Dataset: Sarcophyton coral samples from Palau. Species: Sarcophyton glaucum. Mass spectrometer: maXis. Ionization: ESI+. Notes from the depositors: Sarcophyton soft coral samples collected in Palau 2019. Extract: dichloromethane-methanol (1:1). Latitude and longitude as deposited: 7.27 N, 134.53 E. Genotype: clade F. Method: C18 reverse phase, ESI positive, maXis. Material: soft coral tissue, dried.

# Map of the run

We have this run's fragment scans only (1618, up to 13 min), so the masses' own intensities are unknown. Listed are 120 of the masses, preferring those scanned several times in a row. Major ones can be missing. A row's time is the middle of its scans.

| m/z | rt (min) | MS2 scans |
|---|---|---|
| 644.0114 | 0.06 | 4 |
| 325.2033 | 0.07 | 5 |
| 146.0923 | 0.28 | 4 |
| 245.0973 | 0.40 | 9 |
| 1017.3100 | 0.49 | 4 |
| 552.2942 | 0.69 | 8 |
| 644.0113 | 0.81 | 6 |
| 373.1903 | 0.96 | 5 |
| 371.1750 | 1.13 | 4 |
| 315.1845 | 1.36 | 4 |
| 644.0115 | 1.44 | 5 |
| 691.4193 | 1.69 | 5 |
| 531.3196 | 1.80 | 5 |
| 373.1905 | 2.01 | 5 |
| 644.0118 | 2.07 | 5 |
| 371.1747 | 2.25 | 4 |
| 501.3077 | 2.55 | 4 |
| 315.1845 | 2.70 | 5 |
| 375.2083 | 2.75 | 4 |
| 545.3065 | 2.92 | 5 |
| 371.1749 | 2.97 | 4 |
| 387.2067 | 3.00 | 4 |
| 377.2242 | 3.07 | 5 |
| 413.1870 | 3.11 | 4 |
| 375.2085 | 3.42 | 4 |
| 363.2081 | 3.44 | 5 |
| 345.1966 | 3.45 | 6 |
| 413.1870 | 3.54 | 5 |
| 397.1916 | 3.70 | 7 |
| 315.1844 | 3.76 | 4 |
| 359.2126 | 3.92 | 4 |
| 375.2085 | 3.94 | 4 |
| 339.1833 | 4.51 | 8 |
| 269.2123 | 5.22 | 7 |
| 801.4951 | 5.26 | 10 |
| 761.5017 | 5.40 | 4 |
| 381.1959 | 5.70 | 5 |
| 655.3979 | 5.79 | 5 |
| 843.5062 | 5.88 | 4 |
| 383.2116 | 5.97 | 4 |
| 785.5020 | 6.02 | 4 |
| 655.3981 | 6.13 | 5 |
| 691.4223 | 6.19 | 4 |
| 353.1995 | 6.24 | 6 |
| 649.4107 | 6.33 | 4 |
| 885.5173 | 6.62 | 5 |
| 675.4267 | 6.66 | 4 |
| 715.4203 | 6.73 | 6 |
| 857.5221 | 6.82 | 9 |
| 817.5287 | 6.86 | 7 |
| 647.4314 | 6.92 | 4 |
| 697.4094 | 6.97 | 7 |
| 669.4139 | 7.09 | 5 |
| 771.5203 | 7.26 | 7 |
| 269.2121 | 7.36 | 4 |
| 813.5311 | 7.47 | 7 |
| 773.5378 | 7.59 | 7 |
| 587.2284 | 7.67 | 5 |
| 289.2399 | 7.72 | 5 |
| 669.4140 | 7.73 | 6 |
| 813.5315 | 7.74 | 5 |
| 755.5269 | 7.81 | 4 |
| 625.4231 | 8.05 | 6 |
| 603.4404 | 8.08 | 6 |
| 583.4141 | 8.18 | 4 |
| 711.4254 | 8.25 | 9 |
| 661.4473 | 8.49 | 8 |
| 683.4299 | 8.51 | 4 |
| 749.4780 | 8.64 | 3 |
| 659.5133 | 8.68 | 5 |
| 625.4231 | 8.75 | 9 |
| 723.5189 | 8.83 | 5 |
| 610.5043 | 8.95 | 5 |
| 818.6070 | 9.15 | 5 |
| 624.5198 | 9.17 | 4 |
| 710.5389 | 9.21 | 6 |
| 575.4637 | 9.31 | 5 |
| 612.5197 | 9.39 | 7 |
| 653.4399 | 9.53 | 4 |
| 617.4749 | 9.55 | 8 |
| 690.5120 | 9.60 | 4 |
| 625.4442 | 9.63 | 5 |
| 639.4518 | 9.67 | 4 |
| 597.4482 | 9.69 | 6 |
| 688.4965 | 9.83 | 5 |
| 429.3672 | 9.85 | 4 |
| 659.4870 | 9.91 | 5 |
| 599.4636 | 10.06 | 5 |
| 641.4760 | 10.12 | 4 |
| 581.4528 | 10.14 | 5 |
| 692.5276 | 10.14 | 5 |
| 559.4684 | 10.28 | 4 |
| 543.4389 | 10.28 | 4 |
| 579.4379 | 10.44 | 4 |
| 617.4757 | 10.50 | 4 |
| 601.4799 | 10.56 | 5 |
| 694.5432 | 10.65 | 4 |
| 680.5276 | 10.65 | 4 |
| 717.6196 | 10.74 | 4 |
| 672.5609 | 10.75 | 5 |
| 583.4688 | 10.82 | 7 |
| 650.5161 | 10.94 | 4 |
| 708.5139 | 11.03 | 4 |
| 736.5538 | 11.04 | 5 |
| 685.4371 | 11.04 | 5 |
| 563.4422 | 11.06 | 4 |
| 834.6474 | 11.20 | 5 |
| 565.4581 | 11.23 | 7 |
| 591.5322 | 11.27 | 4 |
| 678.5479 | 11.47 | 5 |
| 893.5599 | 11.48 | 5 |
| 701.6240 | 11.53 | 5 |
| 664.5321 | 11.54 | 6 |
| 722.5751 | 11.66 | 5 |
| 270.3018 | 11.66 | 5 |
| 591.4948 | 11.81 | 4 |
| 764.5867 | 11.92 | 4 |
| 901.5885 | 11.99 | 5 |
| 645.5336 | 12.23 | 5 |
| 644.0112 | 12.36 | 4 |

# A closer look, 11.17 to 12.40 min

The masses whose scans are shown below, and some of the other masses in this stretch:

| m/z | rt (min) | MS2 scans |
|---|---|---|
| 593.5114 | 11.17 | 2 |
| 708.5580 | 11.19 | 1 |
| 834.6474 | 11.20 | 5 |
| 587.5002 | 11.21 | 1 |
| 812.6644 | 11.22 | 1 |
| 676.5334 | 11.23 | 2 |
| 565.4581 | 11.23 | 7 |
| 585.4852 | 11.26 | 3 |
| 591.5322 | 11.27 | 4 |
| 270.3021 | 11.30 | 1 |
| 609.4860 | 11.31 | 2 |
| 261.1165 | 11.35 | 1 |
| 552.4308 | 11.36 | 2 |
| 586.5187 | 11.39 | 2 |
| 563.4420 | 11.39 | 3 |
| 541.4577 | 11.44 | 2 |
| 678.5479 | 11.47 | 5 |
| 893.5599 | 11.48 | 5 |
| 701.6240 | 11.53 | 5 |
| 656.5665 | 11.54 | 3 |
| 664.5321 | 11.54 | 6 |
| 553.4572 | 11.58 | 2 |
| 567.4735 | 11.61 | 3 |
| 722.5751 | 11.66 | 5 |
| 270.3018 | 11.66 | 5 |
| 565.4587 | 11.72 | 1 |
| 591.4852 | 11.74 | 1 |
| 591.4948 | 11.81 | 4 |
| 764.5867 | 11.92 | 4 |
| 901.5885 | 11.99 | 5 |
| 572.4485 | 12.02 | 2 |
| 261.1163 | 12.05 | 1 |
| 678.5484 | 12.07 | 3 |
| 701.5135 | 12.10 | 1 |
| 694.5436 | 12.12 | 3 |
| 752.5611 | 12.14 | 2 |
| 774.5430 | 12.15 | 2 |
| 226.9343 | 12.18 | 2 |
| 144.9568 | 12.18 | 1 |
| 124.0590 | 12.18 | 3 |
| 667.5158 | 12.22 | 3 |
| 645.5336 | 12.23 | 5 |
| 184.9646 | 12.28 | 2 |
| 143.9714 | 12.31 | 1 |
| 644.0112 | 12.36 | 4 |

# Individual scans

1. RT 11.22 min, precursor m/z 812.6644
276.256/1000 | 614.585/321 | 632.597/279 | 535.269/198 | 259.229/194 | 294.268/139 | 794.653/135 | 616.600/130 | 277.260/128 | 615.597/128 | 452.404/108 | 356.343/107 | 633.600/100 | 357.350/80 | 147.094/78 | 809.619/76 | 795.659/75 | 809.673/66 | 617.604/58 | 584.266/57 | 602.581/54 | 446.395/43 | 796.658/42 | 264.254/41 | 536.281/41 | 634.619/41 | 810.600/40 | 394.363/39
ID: Tentative composition C47H90NO9+.

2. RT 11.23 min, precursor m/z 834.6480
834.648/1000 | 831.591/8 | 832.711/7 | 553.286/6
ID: Tentative composition C47H89NNaO9+. Another ion of the same compound would help confirm this.

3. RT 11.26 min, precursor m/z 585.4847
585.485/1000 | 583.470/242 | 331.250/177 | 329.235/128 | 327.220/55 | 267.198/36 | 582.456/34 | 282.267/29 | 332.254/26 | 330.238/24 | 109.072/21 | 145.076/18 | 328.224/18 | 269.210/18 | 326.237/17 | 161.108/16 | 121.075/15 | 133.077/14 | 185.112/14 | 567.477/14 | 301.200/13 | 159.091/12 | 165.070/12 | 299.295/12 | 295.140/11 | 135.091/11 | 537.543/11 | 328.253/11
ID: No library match. Candidate ion formulas, none certain: C33H65N2O6+ 0.66. Top candidate: [M+H]+ of C33H64N2O6. Assuming C33H65N2O6+: peaks explained: 299.295 C19H39O2+, 269.210 C16H29O3+, 165.070 C13H9+, 145.076 C9H9N2+, 133.077 C8H9N2+, 121.075 C7H9N2+.

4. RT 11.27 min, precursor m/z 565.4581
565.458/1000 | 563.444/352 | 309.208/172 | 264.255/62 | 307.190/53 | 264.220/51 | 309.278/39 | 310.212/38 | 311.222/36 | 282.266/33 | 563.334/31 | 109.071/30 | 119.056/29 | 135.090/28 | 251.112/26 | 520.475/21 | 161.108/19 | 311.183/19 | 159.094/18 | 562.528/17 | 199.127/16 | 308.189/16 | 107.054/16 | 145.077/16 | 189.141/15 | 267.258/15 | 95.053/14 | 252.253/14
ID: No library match. Candidate ion formulas, none certain: C33H61N2O5+ 0.45. Small ions: 161.108 C10H13N2+.

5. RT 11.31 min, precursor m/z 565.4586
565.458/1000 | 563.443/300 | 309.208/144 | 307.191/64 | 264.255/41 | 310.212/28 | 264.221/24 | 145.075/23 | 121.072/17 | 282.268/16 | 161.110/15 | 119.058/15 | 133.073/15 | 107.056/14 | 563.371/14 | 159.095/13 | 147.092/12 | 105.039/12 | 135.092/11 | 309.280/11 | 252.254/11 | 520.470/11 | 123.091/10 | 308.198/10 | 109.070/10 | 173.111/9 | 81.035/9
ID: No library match. Candidate ion formulas, none certain: C33H61N2O5+ 0.22.

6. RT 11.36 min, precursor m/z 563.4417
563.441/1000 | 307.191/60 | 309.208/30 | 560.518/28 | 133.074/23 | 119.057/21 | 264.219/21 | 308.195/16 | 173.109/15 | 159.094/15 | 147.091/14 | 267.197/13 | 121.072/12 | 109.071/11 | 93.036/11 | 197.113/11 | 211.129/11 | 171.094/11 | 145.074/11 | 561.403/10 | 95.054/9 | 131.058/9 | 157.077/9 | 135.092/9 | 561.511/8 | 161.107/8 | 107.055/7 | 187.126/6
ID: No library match. No formula scored well. Small ions: 161.107 C10H13N2+, 135.092 C8H11N2+.

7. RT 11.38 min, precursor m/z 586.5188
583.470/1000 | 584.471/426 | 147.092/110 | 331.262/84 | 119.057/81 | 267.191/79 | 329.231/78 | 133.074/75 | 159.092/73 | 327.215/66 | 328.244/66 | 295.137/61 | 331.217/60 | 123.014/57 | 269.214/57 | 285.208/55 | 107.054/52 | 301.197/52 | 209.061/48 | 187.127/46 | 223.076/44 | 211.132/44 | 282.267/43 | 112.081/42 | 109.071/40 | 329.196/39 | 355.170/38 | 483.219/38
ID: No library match. No formula scored well.

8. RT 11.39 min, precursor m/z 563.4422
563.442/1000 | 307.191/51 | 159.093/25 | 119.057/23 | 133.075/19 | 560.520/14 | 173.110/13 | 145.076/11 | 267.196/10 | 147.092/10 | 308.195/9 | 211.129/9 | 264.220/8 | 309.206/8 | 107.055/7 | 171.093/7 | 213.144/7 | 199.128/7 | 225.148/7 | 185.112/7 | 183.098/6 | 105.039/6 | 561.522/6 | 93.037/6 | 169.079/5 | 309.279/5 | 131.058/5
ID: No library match. No formula scored well. Small ions: 145.076 C9H9N2+.

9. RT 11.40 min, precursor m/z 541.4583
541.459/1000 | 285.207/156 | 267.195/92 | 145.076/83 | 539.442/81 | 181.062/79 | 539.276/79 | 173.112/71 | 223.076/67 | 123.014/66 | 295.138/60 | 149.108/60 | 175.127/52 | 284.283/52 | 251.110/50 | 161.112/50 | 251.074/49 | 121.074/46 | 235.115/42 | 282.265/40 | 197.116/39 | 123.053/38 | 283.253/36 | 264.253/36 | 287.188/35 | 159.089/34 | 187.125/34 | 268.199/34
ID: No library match. Candidate ion formulas, none certain: C31H61N2O5+ 0.18. Small ions: 145.076 C9H9N2+.

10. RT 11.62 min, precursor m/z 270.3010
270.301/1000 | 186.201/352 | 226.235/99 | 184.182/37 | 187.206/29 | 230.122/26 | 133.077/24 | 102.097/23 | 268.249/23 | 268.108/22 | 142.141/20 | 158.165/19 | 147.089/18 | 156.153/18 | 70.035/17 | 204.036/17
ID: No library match. No formula scored well.

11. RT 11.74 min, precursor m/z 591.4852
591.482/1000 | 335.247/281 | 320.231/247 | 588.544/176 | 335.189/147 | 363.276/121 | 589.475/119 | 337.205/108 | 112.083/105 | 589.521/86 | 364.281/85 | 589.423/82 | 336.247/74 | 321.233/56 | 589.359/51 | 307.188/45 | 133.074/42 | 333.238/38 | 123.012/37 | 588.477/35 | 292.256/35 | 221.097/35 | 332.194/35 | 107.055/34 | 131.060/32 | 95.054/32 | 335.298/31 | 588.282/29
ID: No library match. No formula scored well. Small ions: 131.060 C8H7N2+.

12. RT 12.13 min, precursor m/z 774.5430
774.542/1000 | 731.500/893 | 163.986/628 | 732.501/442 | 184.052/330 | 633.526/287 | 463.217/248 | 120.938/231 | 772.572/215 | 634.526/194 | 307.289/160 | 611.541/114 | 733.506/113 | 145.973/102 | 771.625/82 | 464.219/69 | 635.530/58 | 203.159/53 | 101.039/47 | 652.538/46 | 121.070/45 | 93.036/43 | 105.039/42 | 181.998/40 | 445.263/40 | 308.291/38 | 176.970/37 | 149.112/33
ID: Tentative composition C43H78NNaO7P+. Another ion of the same compound would help confirm this.

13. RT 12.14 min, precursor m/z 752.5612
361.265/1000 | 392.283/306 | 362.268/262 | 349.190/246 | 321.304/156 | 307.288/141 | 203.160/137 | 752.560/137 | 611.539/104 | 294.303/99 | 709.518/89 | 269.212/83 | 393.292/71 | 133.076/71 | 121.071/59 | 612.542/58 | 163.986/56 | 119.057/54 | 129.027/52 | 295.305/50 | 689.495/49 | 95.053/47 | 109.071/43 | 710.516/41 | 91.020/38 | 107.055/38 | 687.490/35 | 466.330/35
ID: A weak lead: PE O-38:5, C43H78NO7P, [M+H]+. This scan alone may not settle the call. (p = 0.68).
Peak formulas, by exact mass:
611.539 C41H71O3+
709.518 C41H74O7P+ (C2H5N lost)
752.560 precursor

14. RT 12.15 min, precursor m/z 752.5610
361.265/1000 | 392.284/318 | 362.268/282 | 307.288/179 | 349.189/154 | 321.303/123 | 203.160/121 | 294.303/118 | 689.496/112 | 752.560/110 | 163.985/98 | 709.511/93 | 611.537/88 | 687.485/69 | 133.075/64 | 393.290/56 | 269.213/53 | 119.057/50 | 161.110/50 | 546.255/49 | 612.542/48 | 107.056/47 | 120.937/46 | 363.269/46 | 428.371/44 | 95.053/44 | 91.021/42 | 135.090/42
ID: A weak lead: PE O-38:5, C43H78NO7P, [M+H]+. This scan alone may not settle the call. (p = 0.69)

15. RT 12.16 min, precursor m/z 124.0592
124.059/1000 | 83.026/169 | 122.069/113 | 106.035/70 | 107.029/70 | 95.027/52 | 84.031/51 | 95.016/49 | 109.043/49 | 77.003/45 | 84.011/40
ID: Tentative composition C2H7N5Na+. This scan alone may not settle the call.

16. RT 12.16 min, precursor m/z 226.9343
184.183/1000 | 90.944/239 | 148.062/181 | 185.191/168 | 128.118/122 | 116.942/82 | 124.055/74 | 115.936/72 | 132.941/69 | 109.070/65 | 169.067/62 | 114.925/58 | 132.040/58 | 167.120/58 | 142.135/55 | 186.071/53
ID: Likely inorganic or metal-containing ion. This scan alone may not settle the call. (p = 0.74)

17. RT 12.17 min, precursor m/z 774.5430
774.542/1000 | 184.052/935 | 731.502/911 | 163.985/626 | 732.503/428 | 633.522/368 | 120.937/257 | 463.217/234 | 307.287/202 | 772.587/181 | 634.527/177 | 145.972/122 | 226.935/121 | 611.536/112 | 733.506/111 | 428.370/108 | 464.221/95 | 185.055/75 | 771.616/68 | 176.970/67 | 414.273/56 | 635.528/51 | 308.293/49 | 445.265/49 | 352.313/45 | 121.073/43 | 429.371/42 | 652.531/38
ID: Comes out with scan 13, and the two masses fit one molecule, C43H78NO7P, as [M+H]+ there and [M+Na]+ here. The ion is then C43H78NNaO7P+.

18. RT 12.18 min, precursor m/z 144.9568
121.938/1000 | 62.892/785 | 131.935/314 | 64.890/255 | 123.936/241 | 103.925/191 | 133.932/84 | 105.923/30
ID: Likely inorganic or metal-containing ion. (p = 0.80)

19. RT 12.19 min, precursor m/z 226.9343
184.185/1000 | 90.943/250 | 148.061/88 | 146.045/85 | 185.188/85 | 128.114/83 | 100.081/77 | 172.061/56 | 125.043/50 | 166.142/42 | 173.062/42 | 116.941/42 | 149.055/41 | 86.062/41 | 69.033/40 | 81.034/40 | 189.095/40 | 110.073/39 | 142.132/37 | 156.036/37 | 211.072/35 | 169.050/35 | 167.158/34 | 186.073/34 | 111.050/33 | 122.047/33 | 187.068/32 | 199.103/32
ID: Likely inorganic or metal-containing ion. This scan alone may not settle the call. (p = 0.75)

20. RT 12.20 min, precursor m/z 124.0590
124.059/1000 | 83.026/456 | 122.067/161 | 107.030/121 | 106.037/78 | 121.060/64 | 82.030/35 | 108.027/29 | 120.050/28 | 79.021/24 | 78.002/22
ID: Tentative composition C2H7N5Na+. This scan alone may not settle the call.

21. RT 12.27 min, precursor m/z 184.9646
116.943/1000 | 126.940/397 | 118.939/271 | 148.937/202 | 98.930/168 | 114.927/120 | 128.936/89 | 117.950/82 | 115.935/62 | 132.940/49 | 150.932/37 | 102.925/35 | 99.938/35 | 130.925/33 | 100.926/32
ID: Likely inorganic or metal-containing ion. (p = 0.80)

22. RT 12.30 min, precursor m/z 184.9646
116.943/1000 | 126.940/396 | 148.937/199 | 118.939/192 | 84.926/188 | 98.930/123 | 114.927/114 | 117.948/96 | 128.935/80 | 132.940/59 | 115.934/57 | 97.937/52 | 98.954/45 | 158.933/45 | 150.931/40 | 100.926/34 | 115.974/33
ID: Likely inorganic or metal-containing ion. (p = 0.80)

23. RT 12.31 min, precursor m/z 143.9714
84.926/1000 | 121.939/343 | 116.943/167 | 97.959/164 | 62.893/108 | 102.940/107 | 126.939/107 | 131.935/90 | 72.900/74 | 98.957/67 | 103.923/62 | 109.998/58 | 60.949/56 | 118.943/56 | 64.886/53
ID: Likely inorganic or metal-containing ion. (p = 0.80)

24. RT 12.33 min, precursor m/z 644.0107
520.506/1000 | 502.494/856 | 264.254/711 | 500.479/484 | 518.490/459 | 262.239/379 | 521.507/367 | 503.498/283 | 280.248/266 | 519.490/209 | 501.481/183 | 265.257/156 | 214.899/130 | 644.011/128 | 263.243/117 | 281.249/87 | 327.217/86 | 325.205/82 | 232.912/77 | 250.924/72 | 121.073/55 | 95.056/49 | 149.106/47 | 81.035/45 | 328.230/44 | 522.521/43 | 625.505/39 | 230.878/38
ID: Likely inorganic or metal-containing ion. This scan alone may not settle the call. (p = 0.78)

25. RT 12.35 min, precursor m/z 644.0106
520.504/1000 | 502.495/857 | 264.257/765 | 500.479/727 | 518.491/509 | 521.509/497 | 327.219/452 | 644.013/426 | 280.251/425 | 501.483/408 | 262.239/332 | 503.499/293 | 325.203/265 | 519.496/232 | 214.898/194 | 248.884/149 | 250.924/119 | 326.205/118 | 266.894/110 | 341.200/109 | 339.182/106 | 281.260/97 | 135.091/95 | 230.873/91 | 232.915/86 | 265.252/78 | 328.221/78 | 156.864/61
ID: Likely inorganic or metal-containing ion. This scan alone may not settle the call. (p = 0.78)

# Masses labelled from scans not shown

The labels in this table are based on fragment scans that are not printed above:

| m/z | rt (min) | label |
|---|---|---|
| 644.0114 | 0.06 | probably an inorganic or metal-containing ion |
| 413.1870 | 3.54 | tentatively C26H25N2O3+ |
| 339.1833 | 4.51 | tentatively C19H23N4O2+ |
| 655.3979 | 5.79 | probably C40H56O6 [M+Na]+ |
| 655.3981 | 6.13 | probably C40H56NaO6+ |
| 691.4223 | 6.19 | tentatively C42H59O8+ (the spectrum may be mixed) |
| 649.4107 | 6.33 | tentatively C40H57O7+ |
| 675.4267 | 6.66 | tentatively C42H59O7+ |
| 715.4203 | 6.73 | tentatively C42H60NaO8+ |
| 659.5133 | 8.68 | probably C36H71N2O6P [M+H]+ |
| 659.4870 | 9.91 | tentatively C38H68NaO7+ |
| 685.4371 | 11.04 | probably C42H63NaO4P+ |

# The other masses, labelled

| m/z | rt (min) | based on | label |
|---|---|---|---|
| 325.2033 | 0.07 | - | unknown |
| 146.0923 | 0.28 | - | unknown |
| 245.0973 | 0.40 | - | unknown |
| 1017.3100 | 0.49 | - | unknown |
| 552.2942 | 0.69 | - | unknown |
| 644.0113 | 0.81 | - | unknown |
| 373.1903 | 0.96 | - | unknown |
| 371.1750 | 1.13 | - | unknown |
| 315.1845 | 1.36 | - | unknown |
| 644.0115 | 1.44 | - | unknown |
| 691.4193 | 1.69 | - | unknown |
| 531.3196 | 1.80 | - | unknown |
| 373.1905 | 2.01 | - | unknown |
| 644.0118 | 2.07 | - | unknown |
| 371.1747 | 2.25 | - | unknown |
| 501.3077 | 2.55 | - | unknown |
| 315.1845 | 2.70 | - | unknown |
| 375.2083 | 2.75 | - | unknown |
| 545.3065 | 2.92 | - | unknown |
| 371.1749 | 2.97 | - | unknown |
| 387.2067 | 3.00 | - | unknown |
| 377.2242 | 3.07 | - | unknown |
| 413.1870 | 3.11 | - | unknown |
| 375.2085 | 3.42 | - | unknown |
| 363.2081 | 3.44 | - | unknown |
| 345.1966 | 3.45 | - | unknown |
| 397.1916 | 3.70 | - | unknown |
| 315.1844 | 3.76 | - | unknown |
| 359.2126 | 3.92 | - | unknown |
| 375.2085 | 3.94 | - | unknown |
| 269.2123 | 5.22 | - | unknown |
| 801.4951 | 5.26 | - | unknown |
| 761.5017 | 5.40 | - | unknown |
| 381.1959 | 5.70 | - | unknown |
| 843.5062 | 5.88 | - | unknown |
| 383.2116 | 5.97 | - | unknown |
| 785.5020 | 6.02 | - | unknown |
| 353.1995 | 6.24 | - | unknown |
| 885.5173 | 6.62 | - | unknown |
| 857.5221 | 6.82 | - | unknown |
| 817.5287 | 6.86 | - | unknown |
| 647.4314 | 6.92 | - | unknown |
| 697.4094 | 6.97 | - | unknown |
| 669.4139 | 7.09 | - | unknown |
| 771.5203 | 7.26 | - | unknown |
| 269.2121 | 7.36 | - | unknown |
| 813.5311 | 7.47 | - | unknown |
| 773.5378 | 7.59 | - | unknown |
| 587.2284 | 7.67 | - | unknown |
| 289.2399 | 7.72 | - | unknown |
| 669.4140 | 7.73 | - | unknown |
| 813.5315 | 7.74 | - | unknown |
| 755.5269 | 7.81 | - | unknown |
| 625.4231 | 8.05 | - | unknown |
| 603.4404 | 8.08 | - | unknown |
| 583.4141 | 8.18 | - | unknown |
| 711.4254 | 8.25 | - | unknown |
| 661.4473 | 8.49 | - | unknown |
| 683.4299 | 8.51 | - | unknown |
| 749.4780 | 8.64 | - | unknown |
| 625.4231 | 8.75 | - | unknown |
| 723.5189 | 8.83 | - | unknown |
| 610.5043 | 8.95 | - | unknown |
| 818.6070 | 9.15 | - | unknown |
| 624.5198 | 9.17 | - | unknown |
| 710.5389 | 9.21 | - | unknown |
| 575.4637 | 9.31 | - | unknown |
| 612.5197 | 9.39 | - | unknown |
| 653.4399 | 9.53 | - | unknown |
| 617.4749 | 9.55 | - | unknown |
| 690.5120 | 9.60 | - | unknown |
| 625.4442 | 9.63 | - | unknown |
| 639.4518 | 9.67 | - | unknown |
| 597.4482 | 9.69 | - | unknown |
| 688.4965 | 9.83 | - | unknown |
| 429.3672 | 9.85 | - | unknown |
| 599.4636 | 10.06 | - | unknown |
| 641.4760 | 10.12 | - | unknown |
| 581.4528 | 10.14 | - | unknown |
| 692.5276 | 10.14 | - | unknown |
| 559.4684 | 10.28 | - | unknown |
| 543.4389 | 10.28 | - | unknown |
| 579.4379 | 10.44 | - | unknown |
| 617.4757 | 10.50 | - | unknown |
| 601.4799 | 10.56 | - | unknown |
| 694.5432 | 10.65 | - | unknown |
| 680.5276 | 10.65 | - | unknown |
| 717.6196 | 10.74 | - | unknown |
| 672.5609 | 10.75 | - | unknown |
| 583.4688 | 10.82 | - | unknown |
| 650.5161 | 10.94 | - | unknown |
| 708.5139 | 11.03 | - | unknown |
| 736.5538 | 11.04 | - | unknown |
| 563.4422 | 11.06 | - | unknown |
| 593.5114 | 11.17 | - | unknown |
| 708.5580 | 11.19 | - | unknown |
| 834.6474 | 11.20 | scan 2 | tentatively C47H89NNaO9+ |
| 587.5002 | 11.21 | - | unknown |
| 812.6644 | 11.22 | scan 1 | tentatively C47H90NO9+ |
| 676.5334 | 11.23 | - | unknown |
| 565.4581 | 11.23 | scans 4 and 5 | unknown |
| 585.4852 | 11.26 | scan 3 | unknown |
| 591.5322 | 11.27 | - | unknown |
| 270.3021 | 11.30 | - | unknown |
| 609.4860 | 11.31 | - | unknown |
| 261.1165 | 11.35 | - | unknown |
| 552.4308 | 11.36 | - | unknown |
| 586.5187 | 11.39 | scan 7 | unknown |
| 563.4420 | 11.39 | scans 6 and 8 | unknown |
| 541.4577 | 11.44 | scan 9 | unknown |
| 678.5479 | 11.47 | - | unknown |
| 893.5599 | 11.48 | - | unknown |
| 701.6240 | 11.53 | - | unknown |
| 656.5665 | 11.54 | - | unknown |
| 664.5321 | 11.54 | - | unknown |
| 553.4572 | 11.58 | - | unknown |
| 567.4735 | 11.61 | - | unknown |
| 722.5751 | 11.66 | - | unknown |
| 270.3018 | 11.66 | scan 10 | unknown |
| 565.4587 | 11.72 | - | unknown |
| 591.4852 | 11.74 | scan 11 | unknown |
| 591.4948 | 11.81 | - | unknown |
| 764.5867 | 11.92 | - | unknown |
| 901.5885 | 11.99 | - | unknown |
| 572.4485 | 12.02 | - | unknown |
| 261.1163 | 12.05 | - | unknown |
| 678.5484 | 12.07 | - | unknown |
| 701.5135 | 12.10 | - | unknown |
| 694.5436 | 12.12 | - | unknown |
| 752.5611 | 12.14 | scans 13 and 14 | tentatively PE O-38:5, C43H78NO7P [M+H]+ |
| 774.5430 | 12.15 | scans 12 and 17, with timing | probably [M+Na]+ of the molecule that gives 752.5611 (tentatively PE O-38:5) |
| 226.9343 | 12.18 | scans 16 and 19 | probably an inorganic or metal-containing ion |
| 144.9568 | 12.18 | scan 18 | probably an inorganic or metal-containing ion |
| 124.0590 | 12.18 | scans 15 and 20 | tentatively C2H7N5Na+ |
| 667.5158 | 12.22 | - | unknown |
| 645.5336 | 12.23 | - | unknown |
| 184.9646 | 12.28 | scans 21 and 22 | probably an inorganic or metal-containing ion |
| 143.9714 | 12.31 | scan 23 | probably an inorganic or metal-containing ion |
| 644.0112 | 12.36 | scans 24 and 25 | probably an inorganic or metal-containing ion |

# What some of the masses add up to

- At 12.14 min, 2 masses probably come from one molecule, tentatively PE O-38:5 (C43H78NO7P): 752.5611 [M+H]+ and 774.5430 [M+Na]+.